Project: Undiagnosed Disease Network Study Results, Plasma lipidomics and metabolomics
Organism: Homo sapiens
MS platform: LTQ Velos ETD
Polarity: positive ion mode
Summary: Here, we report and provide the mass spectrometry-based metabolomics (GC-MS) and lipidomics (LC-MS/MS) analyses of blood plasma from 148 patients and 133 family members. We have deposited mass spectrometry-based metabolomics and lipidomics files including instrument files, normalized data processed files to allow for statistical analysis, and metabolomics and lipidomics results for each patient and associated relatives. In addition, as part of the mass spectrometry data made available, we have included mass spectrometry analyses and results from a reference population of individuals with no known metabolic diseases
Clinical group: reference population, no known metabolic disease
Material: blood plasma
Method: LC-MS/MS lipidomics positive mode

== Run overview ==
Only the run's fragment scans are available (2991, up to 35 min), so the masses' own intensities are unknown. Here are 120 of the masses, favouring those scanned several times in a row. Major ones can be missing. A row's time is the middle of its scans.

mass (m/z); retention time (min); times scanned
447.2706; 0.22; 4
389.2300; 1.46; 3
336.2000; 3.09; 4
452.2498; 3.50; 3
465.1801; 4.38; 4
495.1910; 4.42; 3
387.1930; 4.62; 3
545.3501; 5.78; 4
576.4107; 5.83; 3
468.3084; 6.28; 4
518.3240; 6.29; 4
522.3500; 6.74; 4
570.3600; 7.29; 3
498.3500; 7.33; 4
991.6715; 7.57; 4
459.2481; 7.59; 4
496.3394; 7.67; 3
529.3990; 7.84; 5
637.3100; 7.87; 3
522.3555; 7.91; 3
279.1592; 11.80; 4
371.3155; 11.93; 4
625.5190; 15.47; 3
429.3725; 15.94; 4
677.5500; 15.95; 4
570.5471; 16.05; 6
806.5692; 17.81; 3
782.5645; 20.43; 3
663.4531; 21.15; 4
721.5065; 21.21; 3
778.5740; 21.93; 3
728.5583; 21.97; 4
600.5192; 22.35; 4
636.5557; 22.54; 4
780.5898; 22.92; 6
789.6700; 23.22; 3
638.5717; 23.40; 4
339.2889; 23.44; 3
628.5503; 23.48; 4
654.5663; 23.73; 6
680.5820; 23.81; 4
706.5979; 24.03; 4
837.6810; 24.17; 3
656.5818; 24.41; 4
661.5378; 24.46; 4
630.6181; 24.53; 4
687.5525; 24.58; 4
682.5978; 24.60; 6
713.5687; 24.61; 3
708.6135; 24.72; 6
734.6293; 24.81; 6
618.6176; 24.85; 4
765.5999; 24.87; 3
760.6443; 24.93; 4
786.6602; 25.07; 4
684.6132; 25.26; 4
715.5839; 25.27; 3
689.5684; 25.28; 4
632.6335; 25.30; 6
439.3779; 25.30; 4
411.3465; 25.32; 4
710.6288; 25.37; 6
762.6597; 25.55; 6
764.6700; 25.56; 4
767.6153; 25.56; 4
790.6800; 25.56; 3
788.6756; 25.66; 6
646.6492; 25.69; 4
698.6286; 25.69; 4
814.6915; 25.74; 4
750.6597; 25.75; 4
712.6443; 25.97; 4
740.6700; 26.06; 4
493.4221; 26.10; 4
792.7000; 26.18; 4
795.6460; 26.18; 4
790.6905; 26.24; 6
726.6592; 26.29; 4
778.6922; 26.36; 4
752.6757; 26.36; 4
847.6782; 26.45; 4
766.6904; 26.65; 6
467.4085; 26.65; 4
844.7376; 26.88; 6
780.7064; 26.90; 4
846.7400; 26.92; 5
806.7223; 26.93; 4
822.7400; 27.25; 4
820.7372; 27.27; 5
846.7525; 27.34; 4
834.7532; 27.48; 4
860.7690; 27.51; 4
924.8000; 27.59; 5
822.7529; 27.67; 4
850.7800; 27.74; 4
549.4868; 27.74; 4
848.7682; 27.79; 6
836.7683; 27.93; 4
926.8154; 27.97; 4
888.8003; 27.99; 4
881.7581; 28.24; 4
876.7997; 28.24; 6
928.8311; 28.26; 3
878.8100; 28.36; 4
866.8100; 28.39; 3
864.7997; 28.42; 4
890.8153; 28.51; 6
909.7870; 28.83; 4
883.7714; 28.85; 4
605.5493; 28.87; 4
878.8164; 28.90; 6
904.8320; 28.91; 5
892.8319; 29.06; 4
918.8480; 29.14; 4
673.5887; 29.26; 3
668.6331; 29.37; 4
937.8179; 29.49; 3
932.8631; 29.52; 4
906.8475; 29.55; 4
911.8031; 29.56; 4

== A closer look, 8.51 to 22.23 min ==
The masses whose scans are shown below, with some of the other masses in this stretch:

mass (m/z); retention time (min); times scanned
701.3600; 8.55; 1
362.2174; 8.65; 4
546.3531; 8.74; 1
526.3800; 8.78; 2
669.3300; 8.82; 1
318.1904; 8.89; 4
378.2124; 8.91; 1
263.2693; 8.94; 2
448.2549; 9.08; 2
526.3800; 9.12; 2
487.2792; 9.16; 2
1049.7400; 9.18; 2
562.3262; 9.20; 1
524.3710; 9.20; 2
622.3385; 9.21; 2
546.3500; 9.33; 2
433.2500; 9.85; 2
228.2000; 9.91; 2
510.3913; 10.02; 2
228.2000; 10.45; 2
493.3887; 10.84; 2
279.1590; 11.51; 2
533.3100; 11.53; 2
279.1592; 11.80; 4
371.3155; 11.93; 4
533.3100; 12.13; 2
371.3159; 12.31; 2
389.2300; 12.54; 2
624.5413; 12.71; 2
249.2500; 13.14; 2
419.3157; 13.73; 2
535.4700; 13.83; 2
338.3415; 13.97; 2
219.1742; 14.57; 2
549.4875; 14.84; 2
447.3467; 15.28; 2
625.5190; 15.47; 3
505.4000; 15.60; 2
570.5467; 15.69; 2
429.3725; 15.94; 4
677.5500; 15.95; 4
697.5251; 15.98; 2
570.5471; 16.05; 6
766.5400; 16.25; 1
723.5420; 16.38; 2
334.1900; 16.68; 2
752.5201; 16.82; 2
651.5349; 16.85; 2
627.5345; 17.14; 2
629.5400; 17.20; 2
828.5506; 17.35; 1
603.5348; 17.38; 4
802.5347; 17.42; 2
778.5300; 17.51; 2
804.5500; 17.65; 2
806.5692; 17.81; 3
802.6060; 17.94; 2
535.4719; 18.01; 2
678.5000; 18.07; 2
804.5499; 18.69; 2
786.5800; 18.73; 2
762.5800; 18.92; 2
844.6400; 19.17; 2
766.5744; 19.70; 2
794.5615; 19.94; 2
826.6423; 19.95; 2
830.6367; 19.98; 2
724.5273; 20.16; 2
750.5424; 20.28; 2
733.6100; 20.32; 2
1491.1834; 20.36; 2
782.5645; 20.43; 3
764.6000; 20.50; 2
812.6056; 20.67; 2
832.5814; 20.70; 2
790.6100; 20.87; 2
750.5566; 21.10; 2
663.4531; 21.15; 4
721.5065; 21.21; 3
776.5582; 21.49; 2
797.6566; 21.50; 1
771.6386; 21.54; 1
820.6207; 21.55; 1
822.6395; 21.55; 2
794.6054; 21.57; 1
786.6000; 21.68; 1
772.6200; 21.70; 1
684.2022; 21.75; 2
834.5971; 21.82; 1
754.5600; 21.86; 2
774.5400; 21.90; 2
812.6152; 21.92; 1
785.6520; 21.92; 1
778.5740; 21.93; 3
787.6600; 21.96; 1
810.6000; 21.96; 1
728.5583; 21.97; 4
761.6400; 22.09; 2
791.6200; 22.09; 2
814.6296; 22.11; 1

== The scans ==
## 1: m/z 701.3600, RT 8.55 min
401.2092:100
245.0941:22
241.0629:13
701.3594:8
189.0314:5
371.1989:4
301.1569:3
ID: Best ion formula, uncertain: C35H59O10P2+.
Peak formulas, by exact mass:
- 701.3594: C35H59O10P2+ (precursor)
- 401.2092: C20H34O6P+
- 245.0941: C11H18O4P+
- 241.0629: C11H14O4P+
- 189.0314: C7H10O4P+

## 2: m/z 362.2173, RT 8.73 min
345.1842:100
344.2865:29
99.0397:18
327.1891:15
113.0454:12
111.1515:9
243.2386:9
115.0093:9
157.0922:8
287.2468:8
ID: The ion is C17H32NO7+. This scan alone may not settle the call. Some main peaks are unassigned, so the spectrum may be mixed.

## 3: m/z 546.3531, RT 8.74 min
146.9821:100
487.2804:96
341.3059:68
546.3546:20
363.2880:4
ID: Likely the lipid LPC 18:0 (C26H54NO7P, [M+Na]+).
Peak formulas, by exact mass:
- 546.3546: C26H54NNaO7P+ (precursor)
- 487.2804: C23H45NaO7P+
- 341.3059: C21H41O3+
- 146.9821: C2H5NaO4P+

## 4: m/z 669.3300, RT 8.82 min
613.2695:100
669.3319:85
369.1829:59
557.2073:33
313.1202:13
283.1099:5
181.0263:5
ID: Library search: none. Formula candidates: C34H55O9P2+, score 0.14. Precursor loses C4H8 to 613.2695.

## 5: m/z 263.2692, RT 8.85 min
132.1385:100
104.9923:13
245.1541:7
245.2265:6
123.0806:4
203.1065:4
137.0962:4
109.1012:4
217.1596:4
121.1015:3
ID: Best ion formula, uncertain: C14H35N2O2+.
Peak formulas, by exact mass:
- 132.1385: C7H18NO+

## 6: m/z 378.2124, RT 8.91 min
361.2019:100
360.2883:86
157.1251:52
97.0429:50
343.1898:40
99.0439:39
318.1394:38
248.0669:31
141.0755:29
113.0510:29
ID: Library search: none. Formula: undetermined. Fragments with one fitting formula: 99.0439 C5H7O2+.

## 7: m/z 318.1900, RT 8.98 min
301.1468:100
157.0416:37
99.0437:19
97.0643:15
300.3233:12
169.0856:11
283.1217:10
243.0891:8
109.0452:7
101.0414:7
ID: The ion is C15H28NO6+. This scan alone may not settle the call. Some main peaks are unassigned, so the spectrum may be mixed.

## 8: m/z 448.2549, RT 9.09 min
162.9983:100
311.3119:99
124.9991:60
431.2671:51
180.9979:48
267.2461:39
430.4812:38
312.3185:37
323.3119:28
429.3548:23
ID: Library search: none. Formula: undetermined.

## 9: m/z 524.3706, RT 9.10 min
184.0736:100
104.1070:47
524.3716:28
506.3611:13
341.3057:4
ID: lysophosphatidylcholine; LPC 18:0; C26H54NO7P; [M+H]+.
Peak formulas, by exact mass:
- 524.3716: C26H55NO7P+ (precursor)
- 506.3611: C26H53NO6P+
- 184.0736: C5H15NO4P+
- 104.1070: C5H14NO+

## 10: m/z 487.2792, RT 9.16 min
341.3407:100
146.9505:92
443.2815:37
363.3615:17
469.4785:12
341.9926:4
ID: Best ion formula, uncertain: C23H45NaO7P+. This scan alone may not settle the call.

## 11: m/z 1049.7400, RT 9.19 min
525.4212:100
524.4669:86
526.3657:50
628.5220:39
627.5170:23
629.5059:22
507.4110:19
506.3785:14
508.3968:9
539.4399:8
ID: Best ion formula, uncertain: C52H109N2O14P2+. The selected precursor is its M+2 isotope peak.

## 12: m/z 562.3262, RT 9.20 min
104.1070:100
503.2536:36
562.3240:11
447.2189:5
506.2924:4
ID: Appears at about the same time as scan 9, and the two masses fit one molecule, C26H54NO7P, as [M+H]+ there and [M+K]+ here. A weak lead: LPC 18:0, C26H54NO7P, [M+K]+.
Peak formulas, by exact mass:
- 562.3240: C26H54KNO7P+ (precursor)
- 503.2536: C23H45KO7P+
- 104.1070: C5H14NO+

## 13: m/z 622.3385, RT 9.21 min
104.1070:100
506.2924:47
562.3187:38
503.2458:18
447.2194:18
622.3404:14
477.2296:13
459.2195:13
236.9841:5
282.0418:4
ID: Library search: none. Formula: undetermined. Precursor loses C2H4O2 to 562.3187. Fragments with one fitting formula: 104.1070 C5H14NO+. Often a marker: 104.1070 (choline); isomers are possible.

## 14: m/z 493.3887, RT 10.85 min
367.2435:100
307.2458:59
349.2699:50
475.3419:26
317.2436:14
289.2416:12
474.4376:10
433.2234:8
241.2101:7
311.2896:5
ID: Best ion formula, uncertain: C30H53O5+. This scan alone may not settle the call. Some main peaks are unassigned, so the spectrum may be mixed.

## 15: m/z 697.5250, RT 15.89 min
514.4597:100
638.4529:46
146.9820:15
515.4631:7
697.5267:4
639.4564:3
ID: Lipid SM 32:1;O2 (C37H75N2O6P, [M+Na]+); chains and positions are not fixed.
Peak formulas, by exact mass:
- 697.5267: C37H75N2NaO6P+ (precursor)
- 638.4529: C34H66NNaO6P+
- 514.4597: C32H61NNaO2+
- 146.9820: C2H5NaO4P+

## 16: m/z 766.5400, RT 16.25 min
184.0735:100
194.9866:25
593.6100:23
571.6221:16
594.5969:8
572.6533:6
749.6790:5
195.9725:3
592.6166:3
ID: Precursor ion composition C43H77NO8P+; no structure assigned.
Peak formulas, by exact mass:
- 184.0735: C5H15NO4P+

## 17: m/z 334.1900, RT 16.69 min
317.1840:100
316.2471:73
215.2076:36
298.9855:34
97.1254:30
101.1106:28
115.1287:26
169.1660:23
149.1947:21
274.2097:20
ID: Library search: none. Formula: undetermined.

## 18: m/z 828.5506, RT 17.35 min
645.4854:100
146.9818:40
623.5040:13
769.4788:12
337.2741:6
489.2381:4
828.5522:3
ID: C46H80NNaO8P+; most likely C46H80NO8P as [M+Na]+. No structure assigned. Likely class: Glycerophospholipids.
Peak formulas, by exact mass:
- 828.5522: C46H80NNaO8P+ (precursor)
- 769.4788: C43H71NaO8P+
- 489.2381: C25H39NaO6P+
- 337.2741: C21H37O3+
- 146.9818: C2H5NaO4P+

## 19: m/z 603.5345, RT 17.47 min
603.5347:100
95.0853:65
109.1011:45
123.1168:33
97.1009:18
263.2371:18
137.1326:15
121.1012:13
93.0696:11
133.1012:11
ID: C39H71O4+; most likely C39H72O5 as [M+H-H2O]+. No structure assigned. Likely class: Glycerolipids.
Peak formulas, by exact mass:
- 603.5347: C39H71O4+ (precursor)
- 263.2371: C18H31O+
- 137.1326: C10H17+
- 133.1012: C10H13+
- 123.1168: C9H15+
- 121.1012: C9H13+
- 109.1011: C8H13+
- 97.1009: C7H13+
- 95.0853: C7H11+
- 93.0696: C7H9+

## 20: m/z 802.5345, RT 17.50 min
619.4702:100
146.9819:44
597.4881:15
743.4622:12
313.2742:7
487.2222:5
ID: C44H78NNaO8P+; most likely C44H78NO8P as [M+Na]+. No structure assigned. Likely class: Glycerophospholipids.
Peak formulas, by exact mass:
- 743.4622: C41H69NaO8P+
- 487.2222: C25H37NaO6P+
- 313.2742: C19H37O3+
- 146.9819: C2H5NaO4P+

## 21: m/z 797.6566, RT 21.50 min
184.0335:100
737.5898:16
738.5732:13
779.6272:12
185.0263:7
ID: Best ion formula, uncertain: C46H90N2O6P+. This scan alone may not settle the call. Some main peaks are unassigned, so the spectrum may be mixed.

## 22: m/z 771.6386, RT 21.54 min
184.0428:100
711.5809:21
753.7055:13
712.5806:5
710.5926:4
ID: Likely the lipid SM 39:2;O2 (C44H87N2O6P, [M+H]+). This scan alone may not settle the call.
Peak formulas, by exact mass:
- 711.5809: C41H80N2O5P+

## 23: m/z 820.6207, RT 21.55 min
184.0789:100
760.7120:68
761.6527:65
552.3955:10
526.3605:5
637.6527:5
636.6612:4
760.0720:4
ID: Best ion formula, uncertain: C48H87NO7P+. Some main peaks are unassigned, so the spectrum may be mixed.

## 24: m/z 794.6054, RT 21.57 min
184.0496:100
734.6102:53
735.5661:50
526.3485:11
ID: Best ion formula, uncertain: C46H85NO7P+. This scan alone may not settle the call.
Peak formulas, by exact mass:
- 735.5661: C44H80O6P+

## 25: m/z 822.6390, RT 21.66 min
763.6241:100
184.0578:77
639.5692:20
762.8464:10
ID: A weak lead: PC O-40:5, C48H88NO7P, [M+H]+. This scan alone may not settle the call.
Peak formulas, by exact mass:
- 763.6241: C46H86NO5P+•
- 639.5692: C43H75O3+

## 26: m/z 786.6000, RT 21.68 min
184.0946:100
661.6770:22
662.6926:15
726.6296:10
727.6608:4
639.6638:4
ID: Best ion formula, uncertain: C44H85NO8P+.

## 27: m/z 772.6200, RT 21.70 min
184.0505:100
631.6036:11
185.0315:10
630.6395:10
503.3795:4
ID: Best ion formula, uncertain: C44H87NO7P+. This scan alone may not settle the call.
Peak formulas, by exact mass:
- 631.6036: C42H79O3+

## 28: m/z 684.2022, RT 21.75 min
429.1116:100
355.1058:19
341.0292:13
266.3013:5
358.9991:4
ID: Likely siloxane background ion. This scan alone may not settle the call.

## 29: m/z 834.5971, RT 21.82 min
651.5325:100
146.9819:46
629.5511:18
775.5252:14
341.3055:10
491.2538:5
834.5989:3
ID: Best ion formula, uncertain: C46H86NNaO8P+.
Peak formulas, by exact mass:
- 834.5989: C46H86NNaO8P+ (precursor)
- 775.5252: C43H77NaO8P+
- 629.5511: C41H73O4+
- 491.2538: C25H41NaO6P+
- 341.3055: C21H41O3+
- 146.9819: C2H5NaO4P+

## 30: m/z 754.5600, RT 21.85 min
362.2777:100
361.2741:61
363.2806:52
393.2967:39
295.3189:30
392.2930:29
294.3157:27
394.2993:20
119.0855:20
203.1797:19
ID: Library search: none. Formula: undetermined. Fragments with one fitting formula: 119.0855 C9H11+.

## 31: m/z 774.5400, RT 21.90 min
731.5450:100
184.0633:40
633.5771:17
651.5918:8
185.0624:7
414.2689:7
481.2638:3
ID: Best ion formula, uncertain: C43H78NNaO7P+. This scan alone may not settle the call. Some main peaks are unassigned, so the spectrum may be mixed.

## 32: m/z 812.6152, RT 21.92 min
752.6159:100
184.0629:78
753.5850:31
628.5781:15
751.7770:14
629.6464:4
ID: Best ion formula, uncertain: C46H87NO8P+. This scan alone may not settle the call.

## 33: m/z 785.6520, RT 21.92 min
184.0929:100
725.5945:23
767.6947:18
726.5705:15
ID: Best ion formula, uncertain: C45H90N2O6P+.

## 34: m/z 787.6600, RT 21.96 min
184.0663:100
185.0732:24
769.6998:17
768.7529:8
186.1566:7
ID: Best ion formula, uncertain: C45H90N2O6P+. The selected precursor is its M+2 isotope peak.

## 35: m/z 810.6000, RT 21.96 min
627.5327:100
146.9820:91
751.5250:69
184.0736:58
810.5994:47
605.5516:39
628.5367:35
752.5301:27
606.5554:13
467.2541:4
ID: The ion is C44H86NNaO8P+. This scan alone may not settle the call.
Peak formulas, by exact mass:
- 810.5994: C44H86NNaO8P+ (precursor)
- 751.5250: C41H77NaO8P+
- 605.5516: C39H73O4+
- 467.2541: C23H41NaO6P+
- 146.9820: C2H5NaO4P+

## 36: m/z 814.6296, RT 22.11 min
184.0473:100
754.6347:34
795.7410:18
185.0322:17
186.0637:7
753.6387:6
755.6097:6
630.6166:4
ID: Best ion formula, uncertain: C46H89NO8P+. This scan alone may not settle the call. Some main peaks are unassigned, so the spectrum may be mixed.

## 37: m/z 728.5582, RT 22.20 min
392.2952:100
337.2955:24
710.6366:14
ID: Best ion formula, uncertain: C41H79NO7P+.
Peak formulas, by exact mass:
- 392.2952: C27H38NO+

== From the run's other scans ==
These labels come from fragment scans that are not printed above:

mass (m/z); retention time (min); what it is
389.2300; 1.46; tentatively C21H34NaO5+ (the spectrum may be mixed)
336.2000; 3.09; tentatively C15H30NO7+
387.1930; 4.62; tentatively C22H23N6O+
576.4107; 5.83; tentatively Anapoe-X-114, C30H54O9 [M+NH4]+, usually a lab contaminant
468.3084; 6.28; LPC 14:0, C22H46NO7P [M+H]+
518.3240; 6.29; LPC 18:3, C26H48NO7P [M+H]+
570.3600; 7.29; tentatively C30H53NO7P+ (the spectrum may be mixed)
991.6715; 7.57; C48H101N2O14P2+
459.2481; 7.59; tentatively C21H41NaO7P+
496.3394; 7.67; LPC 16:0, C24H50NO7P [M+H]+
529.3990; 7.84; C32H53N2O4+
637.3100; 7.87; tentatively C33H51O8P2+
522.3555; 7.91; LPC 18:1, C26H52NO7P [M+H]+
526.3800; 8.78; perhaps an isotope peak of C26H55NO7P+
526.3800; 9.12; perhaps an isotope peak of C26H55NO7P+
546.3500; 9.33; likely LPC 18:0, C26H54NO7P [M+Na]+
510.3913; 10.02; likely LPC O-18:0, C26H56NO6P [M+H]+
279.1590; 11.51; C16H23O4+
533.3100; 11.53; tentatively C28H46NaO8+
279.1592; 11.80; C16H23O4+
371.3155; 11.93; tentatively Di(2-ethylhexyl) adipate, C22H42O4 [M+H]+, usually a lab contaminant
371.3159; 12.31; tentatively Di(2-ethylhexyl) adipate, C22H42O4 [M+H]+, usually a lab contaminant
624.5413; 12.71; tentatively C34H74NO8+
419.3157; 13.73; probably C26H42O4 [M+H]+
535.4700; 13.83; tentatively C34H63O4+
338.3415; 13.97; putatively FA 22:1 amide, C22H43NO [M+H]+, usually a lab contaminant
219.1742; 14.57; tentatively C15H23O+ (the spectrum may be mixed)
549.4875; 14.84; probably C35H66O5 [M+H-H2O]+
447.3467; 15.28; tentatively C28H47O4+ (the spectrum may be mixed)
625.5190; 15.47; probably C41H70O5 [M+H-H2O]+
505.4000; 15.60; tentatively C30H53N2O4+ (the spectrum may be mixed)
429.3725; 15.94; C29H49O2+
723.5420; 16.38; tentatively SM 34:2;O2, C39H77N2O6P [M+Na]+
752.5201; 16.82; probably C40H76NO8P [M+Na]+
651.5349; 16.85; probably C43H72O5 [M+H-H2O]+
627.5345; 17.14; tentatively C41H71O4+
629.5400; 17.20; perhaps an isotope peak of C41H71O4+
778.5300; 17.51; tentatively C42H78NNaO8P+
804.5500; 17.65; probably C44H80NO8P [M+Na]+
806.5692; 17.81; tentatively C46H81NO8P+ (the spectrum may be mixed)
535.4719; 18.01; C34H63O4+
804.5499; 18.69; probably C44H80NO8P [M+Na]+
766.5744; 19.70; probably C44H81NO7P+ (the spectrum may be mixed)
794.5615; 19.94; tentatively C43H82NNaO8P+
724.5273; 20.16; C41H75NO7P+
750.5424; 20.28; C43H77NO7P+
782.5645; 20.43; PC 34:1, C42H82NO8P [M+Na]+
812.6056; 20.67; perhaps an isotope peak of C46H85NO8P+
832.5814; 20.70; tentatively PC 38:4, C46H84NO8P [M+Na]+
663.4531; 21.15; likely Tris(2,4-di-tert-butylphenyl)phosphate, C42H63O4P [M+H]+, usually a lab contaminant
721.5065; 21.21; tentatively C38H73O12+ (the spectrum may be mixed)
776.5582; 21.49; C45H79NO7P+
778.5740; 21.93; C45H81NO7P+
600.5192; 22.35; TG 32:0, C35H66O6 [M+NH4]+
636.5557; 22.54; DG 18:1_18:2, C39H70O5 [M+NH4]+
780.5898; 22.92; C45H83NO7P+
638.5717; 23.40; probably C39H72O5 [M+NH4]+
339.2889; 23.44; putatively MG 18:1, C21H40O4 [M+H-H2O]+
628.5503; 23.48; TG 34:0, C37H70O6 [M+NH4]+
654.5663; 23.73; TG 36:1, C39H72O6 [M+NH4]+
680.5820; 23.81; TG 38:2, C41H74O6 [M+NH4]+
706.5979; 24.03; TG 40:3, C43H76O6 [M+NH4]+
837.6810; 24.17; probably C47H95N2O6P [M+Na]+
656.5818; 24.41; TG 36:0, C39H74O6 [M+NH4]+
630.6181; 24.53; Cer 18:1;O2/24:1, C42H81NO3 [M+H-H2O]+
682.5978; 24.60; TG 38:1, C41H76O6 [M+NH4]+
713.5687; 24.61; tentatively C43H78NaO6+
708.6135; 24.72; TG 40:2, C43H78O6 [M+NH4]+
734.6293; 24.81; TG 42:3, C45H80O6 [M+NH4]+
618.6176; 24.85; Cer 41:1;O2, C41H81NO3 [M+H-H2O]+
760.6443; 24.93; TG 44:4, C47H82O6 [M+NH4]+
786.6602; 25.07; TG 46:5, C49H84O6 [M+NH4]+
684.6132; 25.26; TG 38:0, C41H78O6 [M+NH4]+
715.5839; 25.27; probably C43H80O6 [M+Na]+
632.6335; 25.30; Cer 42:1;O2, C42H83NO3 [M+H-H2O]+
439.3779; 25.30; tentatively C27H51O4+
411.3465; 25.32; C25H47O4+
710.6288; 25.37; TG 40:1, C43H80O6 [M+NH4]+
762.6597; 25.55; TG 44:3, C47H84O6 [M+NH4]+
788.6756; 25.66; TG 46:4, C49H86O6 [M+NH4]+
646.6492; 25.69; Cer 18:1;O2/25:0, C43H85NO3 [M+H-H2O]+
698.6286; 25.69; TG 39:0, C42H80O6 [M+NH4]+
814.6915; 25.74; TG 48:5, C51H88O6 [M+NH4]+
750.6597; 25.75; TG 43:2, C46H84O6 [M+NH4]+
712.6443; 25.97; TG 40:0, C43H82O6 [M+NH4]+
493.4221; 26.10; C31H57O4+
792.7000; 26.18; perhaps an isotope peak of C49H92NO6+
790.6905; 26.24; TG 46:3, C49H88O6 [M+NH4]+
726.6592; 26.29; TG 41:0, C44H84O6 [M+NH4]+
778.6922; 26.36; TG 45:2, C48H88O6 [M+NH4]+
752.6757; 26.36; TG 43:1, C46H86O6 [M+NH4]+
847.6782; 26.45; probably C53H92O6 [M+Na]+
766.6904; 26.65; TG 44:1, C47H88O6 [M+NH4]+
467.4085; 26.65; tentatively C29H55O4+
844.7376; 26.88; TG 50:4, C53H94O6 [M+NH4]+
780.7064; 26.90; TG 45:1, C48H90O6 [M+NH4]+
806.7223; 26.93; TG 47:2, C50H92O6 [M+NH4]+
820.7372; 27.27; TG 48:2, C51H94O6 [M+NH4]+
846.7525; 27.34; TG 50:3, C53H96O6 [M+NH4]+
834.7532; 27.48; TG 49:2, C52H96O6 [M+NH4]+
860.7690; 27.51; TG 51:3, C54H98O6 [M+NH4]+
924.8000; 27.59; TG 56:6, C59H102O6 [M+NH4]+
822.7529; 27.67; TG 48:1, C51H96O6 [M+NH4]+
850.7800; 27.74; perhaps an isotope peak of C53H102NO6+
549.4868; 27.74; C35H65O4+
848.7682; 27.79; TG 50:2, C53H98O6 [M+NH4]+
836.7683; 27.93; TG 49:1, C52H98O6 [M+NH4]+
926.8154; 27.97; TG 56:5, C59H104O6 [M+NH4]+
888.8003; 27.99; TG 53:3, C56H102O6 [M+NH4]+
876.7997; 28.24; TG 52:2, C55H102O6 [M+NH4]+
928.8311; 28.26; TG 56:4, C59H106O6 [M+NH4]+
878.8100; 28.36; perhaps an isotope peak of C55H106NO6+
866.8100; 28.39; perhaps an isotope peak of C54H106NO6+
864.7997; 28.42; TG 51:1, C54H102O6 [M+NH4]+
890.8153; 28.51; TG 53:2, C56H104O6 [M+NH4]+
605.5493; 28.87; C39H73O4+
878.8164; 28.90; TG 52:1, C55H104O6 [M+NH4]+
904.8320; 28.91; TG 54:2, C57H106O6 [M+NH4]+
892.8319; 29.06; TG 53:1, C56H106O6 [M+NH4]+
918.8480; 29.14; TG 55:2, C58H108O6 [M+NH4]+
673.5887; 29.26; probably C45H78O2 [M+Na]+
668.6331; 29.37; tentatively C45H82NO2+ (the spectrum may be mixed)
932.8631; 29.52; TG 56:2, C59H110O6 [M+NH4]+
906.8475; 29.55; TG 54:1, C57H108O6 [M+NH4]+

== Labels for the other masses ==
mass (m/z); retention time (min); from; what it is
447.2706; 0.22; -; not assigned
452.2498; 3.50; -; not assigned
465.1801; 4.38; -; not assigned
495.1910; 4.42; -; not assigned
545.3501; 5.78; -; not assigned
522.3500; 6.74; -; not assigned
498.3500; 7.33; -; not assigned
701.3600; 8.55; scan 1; tentatively C35H59O10P2+
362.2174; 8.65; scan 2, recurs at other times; probably C17H32NO7+ (the spectrum may be mixed) (perhaps background, or a peak's tail)
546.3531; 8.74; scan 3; likely LPC 18:0, C26H54NO7P [M+Na]+
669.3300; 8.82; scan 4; not assigned
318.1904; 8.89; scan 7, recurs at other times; probably C15H28NO6+ (the spectrum may be mixed) (perhaps background, or a peak's tail)
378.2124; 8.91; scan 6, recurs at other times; not assigned (perhaps background, or a peak's tail)
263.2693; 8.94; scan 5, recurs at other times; tentatively C14H35N2O2+ (perhaps background, or a peak's tail)
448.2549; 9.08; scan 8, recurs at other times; not assigned (perhaps background, or a peak's tail)
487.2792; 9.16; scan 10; tentatively C23H45NaO7P+
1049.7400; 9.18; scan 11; perhaps an isotope peak of C52H109N2O14P2+
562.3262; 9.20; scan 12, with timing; probably [M+K]+ of the molecule that gives 524.3710 (LPC 18:0)
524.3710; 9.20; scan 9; LPC 18:0, C26H54NO7P [M+H]+
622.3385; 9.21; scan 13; not assigned
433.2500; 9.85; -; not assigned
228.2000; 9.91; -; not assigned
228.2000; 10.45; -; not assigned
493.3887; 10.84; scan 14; tentatively C30H53O5+ (the spectrum may be mixed)
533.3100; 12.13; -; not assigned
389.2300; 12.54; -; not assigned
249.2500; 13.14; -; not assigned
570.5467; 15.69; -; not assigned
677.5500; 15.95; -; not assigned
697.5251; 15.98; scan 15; SM 32:1;O2, C37H75N2O6P [M+Na]+
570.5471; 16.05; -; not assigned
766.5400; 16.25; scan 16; C43H77NO8P+
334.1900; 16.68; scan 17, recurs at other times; not assigned (perhaps background, or a peak's tail)
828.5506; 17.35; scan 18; probably C46H80NO8P [M+Na]+
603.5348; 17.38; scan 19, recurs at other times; probably C39H72O5 [M+H-H2O]+ (perhaps background, or a peak's tail)
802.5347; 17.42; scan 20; probably C44H78NO8P [M+Na]+
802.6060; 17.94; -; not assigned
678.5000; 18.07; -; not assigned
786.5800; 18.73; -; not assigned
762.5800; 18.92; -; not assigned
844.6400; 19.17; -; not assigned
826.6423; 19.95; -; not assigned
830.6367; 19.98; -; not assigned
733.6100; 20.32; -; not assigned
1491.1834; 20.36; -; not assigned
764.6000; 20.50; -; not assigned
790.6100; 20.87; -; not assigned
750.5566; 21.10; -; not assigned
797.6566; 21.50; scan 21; tentatively C46H90N2O6P+ (the spectrum may be mixed)
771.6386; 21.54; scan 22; likely SM 39:2;O2, C44H87N2O6P [M+H]+
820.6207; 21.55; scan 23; tentatively C48H87NO7P+ (the spectrum may be mixed)
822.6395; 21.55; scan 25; tentatively PC O-40:5, C48H88NO7P [M+H]+
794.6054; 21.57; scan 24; tentatively C46H85NO7P+
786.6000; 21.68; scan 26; tentatively C44H85NO8P+
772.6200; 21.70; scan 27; tentatively C44H87NO7P+
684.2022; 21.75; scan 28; probably a siloxane background ion
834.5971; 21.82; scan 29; tentatively C46H86NNaO8P+
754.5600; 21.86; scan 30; not assigned
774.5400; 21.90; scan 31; tentatively C43H78NNaO7P+ (the spectrum may be mixed)
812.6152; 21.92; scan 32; tentatively C46H87NO8P+
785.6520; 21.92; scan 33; tentatively C45H90N2O6P+
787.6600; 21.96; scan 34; perhaps an isotope peak of C45H90N2O6P+
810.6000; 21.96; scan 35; probably C44H86NNaO8P+
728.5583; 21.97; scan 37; tentatively C41H79NO7P+
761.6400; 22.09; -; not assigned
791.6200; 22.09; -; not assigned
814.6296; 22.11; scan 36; tentatively C46H89NO8P+ (the spectrum may be mixed)
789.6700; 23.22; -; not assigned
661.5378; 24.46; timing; probably [M+Na]+ of the molecule that gives 656.5818 (TG 36:0)
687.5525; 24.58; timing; probably [M+Na]+ of the molecule that gives 682.5978 (TG 38:1)
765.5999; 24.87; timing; probably [M+Na]+ of the molecule that gives 760.6443 (TG 44:4)
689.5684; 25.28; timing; probably [M+Na]+ of the molecule that gives 684.6132 (TG 38:0)
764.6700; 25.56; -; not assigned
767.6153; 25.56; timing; probably [M+Na]+ of the molecule that gives 762.6597 (TG 44:3)
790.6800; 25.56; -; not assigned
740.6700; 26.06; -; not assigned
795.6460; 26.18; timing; probably [M+Na]+ of the molecule that gives 790.6905 (TG 46:3)
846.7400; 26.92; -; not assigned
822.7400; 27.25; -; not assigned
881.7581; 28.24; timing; probably [M+Na]+ of the molecule that gives 876.7997 (TG 52:2)
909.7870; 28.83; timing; probably [M+Na]+ of the molecule that gives 904.8320 (TG 54:2)
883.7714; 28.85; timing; probably [M+Na]+ of the molecule that gives 878.8164 (TG 52:1)
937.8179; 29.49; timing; probably [M+Na]+ of the molecule that gives 932.8631 (TG 56:2)
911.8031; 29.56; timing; probably [M+Na]+ of the molecule that gives 906.8475 (TG 54:1)

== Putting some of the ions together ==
- At 9.20 min, 2 masses probably come from one molecule, LPC 18:0 (C26H54NO7P): 524.3710 [M+H]+ and 562.3262 [M+K]+.
- At 24.41 min, 2 masses probably come from one molecule, TG 36:0 (C39H74O6): 656.5818 [M+NH4]+ and 661.5378 [M+Na]+.
- At 24.60 min, 2 masses probably come from one molecule, TG 38:1 (C41H76O6): 682.5978 [M+NH4]+ and 687.5525 [M+Na]+.
- At 24.93 min, 2 masses probably come from one molecule, TG 44:4 (C47H82O6): 760.6443 [M+NH4]+ and 765.5999 [M+Na]+.
- At 25.26 min, 2 masses probably come from one molecule, TG 38:0 (C41H78O6): 684.6132 [M+NH4]+ and 689.5684 [M+Na]+.
- At 25.55 min, 2 masses probably come from one molecule, TG 44:3 (C47H84O6): 762.6597 [M+NH4]+ and 767.6153 [M+Na]+.
- At 26.24 min, 2 masses probably come from one molecule, TG 46:3 (C49H88O6): 790.6905 [M+NH4]+ and 795.6460 [M+Na]+.
- At 28.24 min, 2 masses probably come from one molecule, TG 52:2 (C55H102O6): 876.7997 [M+NH4]+ and 881.7581 [M+Na]+.
- At 28.90 min, 2 masses probably come from one molecule, TG 52:1 (C55H104O6): 878.8164 [M+NH4]+ and 883.7714 [M+Na]+.
- At 28.91 min, 2 masses probably come from one molecule, TG 54:2 (C57H106O6): 904.8320 [M+NH4]+ and 909.7870 [M+Na]+.
- At 29.52 min, 2 masses probably come from one molecule, TG 56:2 (C59H110O6): 932.8631 [M+NH4]+ and 937.8179 [M+Na]+.
- At 29.55 min, 2 masses probably come from one molecule, TG 54:1 (C57H108O6): 906.8475 [M+NH4]+ and 911.8031 [M+Na]+.